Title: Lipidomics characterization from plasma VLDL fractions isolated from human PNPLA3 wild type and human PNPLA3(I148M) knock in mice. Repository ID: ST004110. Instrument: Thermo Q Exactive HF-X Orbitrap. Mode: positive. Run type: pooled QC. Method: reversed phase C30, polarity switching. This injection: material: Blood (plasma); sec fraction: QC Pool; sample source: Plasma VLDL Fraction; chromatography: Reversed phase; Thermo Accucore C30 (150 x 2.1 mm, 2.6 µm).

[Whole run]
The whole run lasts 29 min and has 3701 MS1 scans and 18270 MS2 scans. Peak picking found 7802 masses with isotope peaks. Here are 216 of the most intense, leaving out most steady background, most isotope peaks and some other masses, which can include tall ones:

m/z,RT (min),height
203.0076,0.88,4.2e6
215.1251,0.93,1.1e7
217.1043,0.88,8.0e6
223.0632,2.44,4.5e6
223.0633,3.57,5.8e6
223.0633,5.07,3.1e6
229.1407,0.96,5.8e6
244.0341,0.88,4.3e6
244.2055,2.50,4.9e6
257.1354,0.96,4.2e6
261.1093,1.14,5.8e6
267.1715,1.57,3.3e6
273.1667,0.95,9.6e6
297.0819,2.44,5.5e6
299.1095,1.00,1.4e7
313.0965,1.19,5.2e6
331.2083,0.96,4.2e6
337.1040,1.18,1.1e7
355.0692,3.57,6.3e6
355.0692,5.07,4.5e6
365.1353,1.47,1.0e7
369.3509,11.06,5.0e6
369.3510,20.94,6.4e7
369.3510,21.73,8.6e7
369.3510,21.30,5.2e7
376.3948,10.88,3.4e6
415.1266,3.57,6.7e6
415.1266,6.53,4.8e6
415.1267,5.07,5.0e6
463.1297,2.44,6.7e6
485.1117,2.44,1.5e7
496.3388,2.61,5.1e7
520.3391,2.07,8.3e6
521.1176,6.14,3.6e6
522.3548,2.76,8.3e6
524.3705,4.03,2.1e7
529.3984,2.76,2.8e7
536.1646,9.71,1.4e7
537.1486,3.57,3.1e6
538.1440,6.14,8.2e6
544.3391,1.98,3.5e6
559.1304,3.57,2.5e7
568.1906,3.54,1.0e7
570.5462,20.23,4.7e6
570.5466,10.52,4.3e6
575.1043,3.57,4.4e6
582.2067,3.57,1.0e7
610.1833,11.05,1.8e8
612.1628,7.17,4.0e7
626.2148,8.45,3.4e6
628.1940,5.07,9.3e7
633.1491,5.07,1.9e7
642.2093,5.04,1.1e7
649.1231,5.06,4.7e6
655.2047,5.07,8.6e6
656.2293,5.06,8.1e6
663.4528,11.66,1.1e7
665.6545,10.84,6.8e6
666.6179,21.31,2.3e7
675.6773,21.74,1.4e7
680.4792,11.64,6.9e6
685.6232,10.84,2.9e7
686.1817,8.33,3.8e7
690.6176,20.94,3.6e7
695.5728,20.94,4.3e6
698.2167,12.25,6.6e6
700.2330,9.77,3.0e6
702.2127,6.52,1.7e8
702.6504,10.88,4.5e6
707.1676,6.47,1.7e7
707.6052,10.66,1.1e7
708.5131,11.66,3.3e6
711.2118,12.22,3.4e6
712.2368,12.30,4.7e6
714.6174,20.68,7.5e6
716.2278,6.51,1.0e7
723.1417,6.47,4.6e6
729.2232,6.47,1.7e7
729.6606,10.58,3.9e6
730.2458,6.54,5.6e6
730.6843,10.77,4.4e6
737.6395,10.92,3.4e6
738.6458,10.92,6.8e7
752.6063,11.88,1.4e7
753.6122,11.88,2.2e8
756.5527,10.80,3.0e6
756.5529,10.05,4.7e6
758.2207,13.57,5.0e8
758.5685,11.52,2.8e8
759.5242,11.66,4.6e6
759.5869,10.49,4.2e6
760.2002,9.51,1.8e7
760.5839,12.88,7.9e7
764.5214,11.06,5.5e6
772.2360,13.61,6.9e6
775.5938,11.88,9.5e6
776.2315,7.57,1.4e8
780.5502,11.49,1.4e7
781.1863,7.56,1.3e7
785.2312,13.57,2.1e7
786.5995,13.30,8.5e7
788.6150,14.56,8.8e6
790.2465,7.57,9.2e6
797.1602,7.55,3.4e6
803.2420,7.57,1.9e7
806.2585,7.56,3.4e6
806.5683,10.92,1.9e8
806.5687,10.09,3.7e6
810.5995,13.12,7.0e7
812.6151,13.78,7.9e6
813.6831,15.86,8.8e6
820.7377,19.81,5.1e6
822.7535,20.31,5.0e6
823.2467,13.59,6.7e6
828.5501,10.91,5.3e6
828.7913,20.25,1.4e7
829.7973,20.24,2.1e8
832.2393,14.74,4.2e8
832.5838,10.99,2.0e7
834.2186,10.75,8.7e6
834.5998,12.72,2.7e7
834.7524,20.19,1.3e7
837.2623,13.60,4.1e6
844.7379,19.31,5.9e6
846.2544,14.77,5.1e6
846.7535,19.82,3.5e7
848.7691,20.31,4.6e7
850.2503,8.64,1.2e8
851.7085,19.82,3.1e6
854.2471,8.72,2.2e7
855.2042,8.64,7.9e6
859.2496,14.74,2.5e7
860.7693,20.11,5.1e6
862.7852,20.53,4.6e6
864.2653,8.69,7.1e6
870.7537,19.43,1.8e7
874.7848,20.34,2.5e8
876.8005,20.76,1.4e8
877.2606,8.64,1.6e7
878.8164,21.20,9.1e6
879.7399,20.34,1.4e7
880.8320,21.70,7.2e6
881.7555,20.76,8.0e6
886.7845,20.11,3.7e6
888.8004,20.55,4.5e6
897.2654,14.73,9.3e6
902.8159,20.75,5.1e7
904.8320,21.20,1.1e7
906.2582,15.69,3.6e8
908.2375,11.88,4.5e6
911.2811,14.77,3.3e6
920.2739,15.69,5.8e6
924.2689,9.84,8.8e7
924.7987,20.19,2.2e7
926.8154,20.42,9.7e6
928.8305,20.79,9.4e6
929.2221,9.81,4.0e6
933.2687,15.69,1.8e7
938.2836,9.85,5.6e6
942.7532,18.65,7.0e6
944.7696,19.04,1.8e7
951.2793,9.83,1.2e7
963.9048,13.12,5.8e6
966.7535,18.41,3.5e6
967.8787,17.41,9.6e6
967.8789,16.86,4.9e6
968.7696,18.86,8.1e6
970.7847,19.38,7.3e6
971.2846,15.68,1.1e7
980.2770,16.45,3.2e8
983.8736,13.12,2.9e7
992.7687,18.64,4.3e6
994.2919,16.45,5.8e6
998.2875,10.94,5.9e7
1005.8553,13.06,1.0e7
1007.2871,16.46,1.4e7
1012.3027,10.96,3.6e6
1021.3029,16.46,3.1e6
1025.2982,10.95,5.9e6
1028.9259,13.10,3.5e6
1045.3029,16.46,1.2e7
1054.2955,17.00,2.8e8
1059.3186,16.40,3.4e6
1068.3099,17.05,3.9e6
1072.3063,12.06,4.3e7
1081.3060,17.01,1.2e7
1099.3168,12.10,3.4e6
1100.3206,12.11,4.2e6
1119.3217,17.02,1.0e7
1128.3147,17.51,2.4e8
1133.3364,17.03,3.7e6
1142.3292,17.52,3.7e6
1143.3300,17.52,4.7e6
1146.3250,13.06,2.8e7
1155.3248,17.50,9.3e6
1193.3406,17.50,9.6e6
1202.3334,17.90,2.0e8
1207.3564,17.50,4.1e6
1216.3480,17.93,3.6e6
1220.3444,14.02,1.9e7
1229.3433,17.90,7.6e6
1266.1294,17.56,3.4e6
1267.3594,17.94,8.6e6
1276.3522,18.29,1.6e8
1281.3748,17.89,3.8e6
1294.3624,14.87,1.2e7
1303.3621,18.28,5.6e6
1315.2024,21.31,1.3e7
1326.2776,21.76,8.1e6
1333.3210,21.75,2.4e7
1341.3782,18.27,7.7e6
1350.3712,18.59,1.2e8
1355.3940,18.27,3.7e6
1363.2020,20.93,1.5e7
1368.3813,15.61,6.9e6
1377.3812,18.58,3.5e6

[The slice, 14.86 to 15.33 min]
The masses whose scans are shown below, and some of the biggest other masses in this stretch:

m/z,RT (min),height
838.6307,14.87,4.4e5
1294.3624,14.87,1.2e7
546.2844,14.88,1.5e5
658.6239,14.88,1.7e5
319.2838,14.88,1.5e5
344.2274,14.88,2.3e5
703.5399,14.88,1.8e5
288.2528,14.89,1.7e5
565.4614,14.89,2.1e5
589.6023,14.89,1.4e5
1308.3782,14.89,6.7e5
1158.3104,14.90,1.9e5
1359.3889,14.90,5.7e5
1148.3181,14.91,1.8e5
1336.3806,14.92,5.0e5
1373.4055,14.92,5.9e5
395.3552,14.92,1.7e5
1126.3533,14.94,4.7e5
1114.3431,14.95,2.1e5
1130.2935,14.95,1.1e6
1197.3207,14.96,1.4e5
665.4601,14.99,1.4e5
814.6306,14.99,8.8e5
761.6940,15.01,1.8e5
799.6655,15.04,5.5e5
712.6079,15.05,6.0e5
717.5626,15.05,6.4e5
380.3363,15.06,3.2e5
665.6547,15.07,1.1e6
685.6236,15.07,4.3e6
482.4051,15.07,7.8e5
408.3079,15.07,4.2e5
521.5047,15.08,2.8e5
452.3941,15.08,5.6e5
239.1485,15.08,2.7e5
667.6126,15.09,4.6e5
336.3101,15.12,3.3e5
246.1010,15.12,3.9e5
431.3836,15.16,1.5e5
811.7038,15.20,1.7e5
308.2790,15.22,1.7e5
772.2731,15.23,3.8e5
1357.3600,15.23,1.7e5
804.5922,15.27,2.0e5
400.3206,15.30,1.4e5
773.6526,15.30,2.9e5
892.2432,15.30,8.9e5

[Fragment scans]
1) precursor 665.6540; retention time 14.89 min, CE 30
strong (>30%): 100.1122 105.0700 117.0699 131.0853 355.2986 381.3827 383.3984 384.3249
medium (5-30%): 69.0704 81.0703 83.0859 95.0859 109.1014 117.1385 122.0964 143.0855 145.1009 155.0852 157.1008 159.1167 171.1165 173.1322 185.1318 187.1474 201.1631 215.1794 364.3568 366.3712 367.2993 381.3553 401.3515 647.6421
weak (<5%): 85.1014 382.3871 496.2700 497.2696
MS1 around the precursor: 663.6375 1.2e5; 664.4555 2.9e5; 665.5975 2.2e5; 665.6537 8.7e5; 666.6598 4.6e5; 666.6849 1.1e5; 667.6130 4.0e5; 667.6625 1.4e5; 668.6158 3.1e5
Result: Ion C42H85N2O3+, likely [M+H]+ of C42H84N2O3; structure open.

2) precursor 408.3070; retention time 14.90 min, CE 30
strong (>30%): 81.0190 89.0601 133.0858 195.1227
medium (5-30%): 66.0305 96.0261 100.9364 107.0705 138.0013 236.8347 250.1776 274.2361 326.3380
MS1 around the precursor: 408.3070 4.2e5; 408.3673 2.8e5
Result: Fragments with one fitting formula: 133.0858 C6H13O3+, 107.0705 C4H11O3+, 89.0601 C4H9O2+. Often a marker: 133.0858 (polyethylene glycol unit), 89.0601 (polyethylene glycol unit); isomers are possible.

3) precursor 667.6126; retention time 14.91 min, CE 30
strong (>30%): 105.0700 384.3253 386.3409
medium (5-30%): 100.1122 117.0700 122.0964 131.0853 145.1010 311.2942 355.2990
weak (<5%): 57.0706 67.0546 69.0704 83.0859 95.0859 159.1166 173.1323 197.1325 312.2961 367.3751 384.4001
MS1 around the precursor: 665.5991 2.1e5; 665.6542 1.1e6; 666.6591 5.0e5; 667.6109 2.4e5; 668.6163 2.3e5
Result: Fragments with one fitting formula: 145.1010 C11H13+, 131.0853 C10H11+, 122.0964 C8H12N+, 117.0700 C9H9+, 105.0700 C8H9+, 100.1122 C6H14N+.

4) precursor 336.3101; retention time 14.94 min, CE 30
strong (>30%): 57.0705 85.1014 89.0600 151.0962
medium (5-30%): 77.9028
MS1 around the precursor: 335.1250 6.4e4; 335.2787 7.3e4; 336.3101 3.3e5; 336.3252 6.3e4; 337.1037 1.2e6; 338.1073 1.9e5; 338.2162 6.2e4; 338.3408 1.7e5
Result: Tentatively Triethylene Glycol Monododecyl Ether, CCCCCCCCCCCCOCCOCCOCCO or a related isomer (C18H38O4, [M+NH4]+). Confidence 0.62.
Candidates for C18H38O4 [M+NH4]+, with the chance of each: Triethylene Glycol Monododecyl Ether, CCCCCCCCCCCCOCCOCCOCCO (0.36) | other (0.64)
Peaks: m/z 57.0705 C4H9+ | m/z 85.1014 C6H13+ | m/z 151.0962 C6H15O4+ loss of C12H27N

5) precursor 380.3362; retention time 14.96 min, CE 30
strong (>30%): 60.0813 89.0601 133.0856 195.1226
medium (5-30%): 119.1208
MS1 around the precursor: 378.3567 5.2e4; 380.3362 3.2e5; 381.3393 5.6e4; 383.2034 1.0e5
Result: Best ion formula, uncertain: C20H46NO5+. Confidence 0.72.
Peaks: m/z 195.1226 C8H19O5+ loss of C12H27N

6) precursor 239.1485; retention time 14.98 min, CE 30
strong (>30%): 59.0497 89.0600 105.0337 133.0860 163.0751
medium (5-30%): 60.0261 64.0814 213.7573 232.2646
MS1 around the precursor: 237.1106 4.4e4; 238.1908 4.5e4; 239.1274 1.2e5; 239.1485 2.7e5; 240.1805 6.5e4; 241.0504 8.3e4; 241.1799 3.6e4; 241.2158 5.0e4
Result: Tentatively pentaethylene glycol, OCCOCCOCCOCCOCCO or a related isomer (C10H22O6, [M+H]+). Confidence 0.61.
Candidates for C10H22O6 [M+H]+, with the chance of each: pentaethylene glycol, OCCOCCOCCOCCOCCO (0.26) | other (0.74)
Peaks: m/z 59.0497 C3H7O+ loss of C7H16O5 | m/z 89.0600 C4H9O2+ loss of C6H14O4 | m/z 105.0337 C7H5O+ | m/z 133.0860 C6H13O3+ loss of C4H10O3

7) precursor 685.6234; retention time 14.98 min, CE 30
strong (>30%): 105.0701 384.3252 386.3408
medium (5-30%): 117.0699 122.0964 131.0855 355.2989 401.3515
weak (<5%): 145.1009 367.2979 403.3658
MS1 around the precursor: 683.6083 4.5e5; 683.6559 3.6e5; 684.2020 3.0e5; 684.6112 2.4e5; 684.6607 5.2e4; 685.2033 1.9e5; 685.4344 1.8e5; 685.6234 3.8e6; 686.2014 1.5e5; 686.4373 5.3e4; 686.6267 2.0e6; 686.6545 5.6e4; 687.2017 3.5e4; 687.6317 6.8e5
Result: Best ion formula, uncertain: C44H81N2O3+.

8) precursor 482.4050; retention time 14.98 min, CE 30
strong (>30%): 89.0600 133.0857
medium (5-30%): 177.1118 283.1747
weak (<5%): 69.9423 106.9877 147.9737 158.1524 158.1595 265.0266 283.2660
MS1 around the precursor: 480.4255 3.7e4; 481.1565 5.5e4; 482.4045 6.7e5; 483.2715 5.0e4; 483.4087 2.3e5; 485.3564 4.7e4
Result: Ion C25H56NO7+, likely [M+NH4]+ of C25H52O7; structure open. Confidence 0.91. Class: Organooxygen compounds.
Candidates for C25H52O7 [M+NH4]+, with the chance of each: CCCCCCCCCCCCCOCCOCCOCCOCCOCCOCCO (0.28) | CCCCCCCCCCCC(C)OCCOCCOCCOCCOCCOCCO (in silico) (0.06) | other (0.66)
Peaks: m/z 283.1747 C12H27O7+ loss of C13H29N

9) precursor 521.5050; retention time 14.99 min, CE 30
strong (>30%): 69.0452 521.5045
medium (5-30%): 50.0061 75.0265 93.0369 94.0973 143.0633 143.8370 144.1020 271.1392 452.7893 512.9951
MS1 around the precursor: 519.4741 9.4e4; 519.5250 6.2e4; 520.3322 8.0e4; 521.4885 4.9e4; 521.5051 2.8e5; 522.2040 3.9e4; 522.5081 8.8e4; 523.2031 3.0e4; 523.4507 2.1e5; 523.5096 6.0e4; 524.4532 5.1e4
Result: Candidate ion formulas, none certain: C33H65N2O2+ 0.10. Fragments with one fitting formula: 144.1020 C7H14NO2+, 69.0452 C3H5N2+.

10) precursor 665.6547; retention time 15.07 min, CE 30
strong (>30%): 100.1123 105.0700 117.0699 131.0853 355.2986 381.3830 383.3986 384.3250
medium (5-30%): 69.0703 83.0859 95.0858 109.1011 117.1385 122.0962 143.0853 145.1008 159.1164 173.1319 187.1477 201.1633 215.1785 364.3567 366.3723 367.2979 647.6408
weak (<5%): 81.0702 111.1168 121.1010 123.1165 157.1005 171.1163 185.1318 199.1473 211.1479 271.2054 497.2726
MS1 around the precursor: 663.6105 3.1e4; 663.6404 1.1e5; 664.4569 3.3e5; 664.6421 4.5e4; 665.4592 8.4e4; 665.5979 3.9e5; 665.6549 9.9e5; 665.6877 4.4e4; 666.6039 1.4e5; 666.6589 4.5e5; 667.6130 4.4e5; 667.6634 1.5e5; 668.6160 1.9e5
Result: Ion C42H85N2O3+, likely [M+H]+ of C42H84N2O3; structure open. Confidence 0.78.
Candidates for C42H84N2O3 [M+H]+, with the chance of each: CCCCCCCCCCCCCCCCCC(=O)NCCCCCCNC(=O)CCCCCCCCCCC(O)CCCCCC (in silico) (0.11) | other (0.89)
Peaks: m/z 69.0703 C5H9+ | m/z 83.0859 C6H11+ | m/z 95.0858 C7H11+ | m/z 100.1123 C6H14N+ | m/z 105.0700 C8H9+ | m/z 109.1011 C8H13+ | m/z 111.1168 C8H15+ | m/z 117.0699 C9H9+ | m/z 117.1385 C6H17N2+ | m/z 122.0962 C8H12N+ | m/z 131.0853 C10H11+ | m/z 143.0853 C11H11+ | m/z 145.1008 C11H13+ | m/z 157.1005 C12H13+ | m/z 159.1164 C12H15+ | m/z 173.1319 C13H17+ | m/z 185.1318 C14H17+ | m/z 187.1477 C14H19+ | m/z 201.1633 C15H21+ | m/z 364.3567 C24H46NO+ | m/z 366.3723 C24H48NO+

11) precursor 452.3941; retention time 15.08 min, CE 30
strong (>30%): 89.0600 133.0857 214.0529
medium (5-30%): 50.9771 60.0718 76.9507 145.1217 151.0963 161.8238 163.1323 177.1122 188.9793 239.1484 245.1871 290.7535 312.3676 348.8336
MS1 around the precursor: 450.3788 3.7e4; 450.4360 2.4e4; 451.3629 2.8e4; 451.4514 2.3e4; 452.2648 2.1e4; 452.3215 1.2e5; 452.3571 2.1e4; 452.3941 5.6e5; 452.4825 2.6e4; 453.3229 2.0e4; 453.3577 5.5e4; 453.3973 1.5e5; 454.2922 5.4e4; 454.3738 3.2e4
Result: Ion C24H54NO6+, likely [M+NH4]+ of C24H50O6; structure open. Confidence 0.93. Class: Organooxygen compounds.
Peaks: m/z 145.1217 C8H17O2+ | m/z 151.0963 C6H15O4+ | m/z 163.1323 C8H19O3+ | m/z 239.1484 C10H23O6+

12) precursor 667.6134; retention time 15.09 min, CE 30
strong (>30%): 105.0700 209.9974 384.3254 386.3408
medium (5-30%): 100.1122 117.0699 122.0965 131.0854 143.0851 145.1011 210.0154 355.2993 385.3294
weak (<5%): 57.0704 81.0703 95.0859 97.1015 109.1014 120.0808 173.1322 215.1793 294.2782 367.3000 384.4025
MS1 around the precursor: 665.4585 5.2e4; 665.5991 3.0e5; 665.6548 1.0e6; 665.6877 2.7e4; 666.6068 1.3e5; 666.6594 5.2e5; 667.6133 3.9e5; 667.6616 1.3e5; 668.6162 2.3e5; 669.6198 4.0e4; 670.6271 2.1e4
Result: Fragments with one fitting formula: 145.1011 C11H13+, 131.0854 C10H11+, 122.0965 C8H12N+, 117.0699 C9H9+, 105.0700 C8H9+, 100.1122 C6H14N+.

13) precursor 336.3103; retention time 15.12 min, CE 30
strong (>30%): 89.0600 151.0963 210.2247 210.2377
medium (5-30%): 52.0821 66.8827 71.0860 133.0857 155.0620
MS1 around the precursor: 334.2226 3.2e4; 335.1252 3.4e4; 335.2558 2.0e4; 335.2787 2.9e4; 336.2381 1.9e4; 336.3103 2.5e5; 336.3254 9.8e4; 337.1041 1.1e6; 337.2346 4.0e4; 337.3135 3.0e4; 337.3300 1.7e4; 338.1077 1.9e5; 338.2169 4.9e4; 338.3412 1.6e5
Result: Best ion formula, uncertain: C18H42NO4+. Some main peaks are unassigned, so the spectrum may be mixed.

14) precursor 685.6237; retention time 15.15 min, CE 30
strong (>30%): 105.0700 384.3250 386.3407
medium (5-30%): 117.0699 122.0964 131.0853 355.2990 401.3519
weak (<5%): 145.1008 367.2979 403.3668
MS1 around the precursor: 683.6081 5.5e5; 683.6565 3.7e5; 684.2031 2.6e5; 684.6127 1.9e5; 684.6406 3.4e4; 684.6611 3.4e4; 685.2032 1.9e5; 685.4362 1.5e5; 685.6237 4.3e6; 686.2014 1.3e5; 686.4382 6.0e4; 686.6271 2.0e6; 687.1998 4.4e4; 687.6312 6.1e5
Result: Best ion formula, uncertain: C44H81N2O3+.

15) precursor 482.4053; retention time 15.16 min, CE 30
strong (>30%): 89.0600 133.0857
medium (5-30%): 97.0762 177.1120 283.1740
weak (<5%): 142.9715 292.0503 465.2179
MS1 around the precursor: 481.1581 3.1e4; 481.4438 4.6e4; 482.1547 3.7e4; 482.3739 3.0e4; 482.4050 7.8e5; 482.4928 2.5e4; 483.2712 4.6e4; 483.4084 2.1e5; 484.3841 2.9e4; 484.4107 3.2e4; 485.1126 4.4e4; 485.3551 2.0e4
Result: Ion C25H56NO7+, likely [M+NH4]+ of C25H52O7; structure open. Confidence 0.92.
Candidates for C25H52O7 [M+NH4]+, with the chance of each: CCCCCCCCCCCCCOCCOCCOCCOCCOCCOCCO (0.28) | CCCCCCCCCCCC(C)OCCOCCOCCOCCOCCOCCO (in silico) (0.06) | other (0.66)

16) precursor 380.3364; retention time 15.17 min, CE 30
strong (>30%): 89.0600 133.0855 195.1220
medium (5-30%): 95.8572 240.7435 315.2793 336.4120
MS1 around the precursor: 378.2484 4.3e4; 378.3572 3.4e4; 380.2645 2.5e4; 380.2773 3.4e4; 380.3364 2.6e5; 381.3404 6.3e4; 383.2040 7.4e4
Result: Likely 3,6,9,12-Tetraoxatetracosan-1-ol, CCCCCCCCCCCCOCCOCCOCCOCCO or a close isomer (C20H42O5, [M+NH4]+). Confidence 0.80.
Candidates for C20H42O5 [M+NH4]+, with the chance of each: 3,6,9,12-Tetraoxatetracosan-1-ol, CCCCCCCCCCCCOCCOCCOCCOCCO (0.33) | 2-[2-[2-(2-dodecan-2-yloxyethoxy)ethoxy]ethoxy]ethanol, CCCCCCCCCCC(C)OCCOCCOCCOCCO (0.09) | 2-[2-[2-(2-dodecan-3-yloxyethoxy)ethoxy]ethoxy]ethanol, CCCCCCCCCC(CC)OCCOCCOCCOCCO (0.06) | other (0.52)
Peaks: m/z 195.1220 C8H19O5+ loss of C12H27N

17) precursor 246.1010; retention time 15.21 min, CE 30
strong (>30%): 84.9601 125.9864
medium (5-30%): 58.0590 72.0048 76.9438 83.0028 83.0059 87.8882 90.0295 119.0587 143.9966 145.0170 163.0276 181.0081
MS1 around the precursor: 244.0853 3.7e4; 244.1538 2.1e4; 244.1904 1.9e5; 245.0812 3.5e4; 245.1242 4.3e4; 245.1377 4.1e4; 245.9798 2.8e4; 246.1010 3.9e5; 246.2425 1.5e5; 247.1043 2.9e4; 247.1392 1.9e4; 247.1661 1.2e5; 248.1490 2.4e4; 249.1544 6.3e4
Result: Likely calcium adduct ion: CaC9H20NO4+. Confidence 0.51.

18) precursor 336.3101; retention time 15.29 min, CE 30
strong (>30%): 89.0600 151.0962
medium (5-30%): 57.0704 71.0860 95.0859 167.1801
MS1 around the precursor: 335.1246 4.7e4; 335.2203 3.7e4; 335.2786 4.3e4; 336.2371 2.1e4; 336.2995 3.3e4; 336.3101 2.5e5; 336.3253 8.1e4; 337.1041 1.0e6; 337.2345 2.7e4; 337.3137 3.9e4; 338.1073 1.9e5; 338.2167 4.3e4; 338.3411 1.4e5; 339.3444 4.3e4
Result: [M+NH4]+ of C18H38O4: Triethylene Glycol Monododecyl Ether, CCCCCCCCCCCCOCCOCCOCCO, or an isomer much like it. Confidence 0.93. Class: Organooxygen compounds.
Candidates for C18H38O4 [M+NH4]+, with the chance of each: Triethylene Glycol Monododecyl Ether, CCCCCCCCCCCCOCCOCCOCCO (0.38) | 2-[2-[2-(10-methylundecoxy)ethoxy]ethoxy]ethanol, CC(C)CCCCCCCCCOCCOCCOCCO (0.03) | other (0.59)
Peaks: m/z 57.0704 C4H9+ | m/z 71.0860 C5H11+ | m/z 95.0859 C7H11+ | m/z 151.0962 C6H15O4+ loss of C12H27N | m/z 167.1801 C12H23+

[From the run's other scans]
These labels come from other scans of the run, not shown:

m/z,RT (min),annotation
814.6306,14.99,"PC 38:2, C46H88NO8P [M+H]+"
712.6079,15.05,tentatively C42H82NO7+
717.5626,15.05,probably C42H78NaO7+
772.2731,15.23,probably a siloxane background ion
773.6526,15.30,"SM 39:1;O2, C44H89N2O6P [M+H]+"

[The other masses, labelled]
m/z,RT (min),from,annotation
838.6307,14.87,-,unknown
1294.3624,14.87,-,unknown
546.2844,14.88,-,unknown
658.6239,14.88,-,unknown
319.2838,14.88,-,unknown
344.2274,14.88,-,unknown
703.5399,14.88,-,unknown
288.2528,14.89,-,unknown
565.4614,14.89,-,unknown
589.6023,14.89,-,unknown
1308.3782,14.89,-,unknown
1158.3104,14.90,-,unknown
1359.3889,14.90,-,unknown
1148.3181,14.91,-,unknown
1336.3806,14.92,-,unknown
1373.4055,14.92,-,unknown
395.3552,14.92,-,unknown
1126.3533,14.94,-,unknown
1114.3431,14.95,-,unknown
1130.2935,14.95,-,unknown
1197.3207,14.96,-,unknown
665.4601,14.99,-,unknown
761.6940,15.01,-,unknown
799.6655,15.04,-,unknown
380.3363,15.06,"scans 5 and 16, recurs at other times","likely 3,6,9,12-Tetraoxatetracosan-1-ol or an isomer, C20H42O5 [M+NH4]+, usually a lab contaminant (perhaps background, or a peak's tail)"
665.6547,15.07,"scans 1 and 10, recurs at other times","probably C42H84N2O3 [M+H]+ (perhaps background, or a peak's tail)"
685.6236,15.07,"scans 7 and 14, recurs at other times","tentatively C44H81N2O3+ (perhaps background, or a peak's tail)"
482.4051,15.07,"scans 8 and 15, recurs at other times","probably C25H52O7 [M+NH4]+ (perhaps background, or a peak's tail)"
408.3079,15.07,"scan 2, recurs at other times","unknown (perhaps background, or a peak's tail)"
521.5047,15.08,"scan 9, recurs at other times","unknown (perhaps background, or a peak's tail)"
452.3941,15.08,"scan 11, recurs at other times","probably C24H50O6 [M+NH4]+ (perhaps background, or a peak's tail)"
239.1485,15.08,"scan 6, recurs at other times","tentatively pentaethylene glycol or an isomer, C10H22O6 [M+H]+, usually a lab contaminant (perhaps background, or a peak's tail)"
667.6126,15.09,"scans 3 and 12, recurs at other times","unknown (perhaps background, or a peak's tail)"
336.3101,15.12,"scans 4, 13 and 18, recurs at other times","Triethylene Glycol Monododecyl Ether or an isomer, C18H38O4 [M+NH4]+, usually a lab contaminant (perhaps background, or a peak's tail)"
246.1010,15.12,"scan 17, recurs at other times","probably a calcium adduct ion (perhaps background, or a peak's tail)"
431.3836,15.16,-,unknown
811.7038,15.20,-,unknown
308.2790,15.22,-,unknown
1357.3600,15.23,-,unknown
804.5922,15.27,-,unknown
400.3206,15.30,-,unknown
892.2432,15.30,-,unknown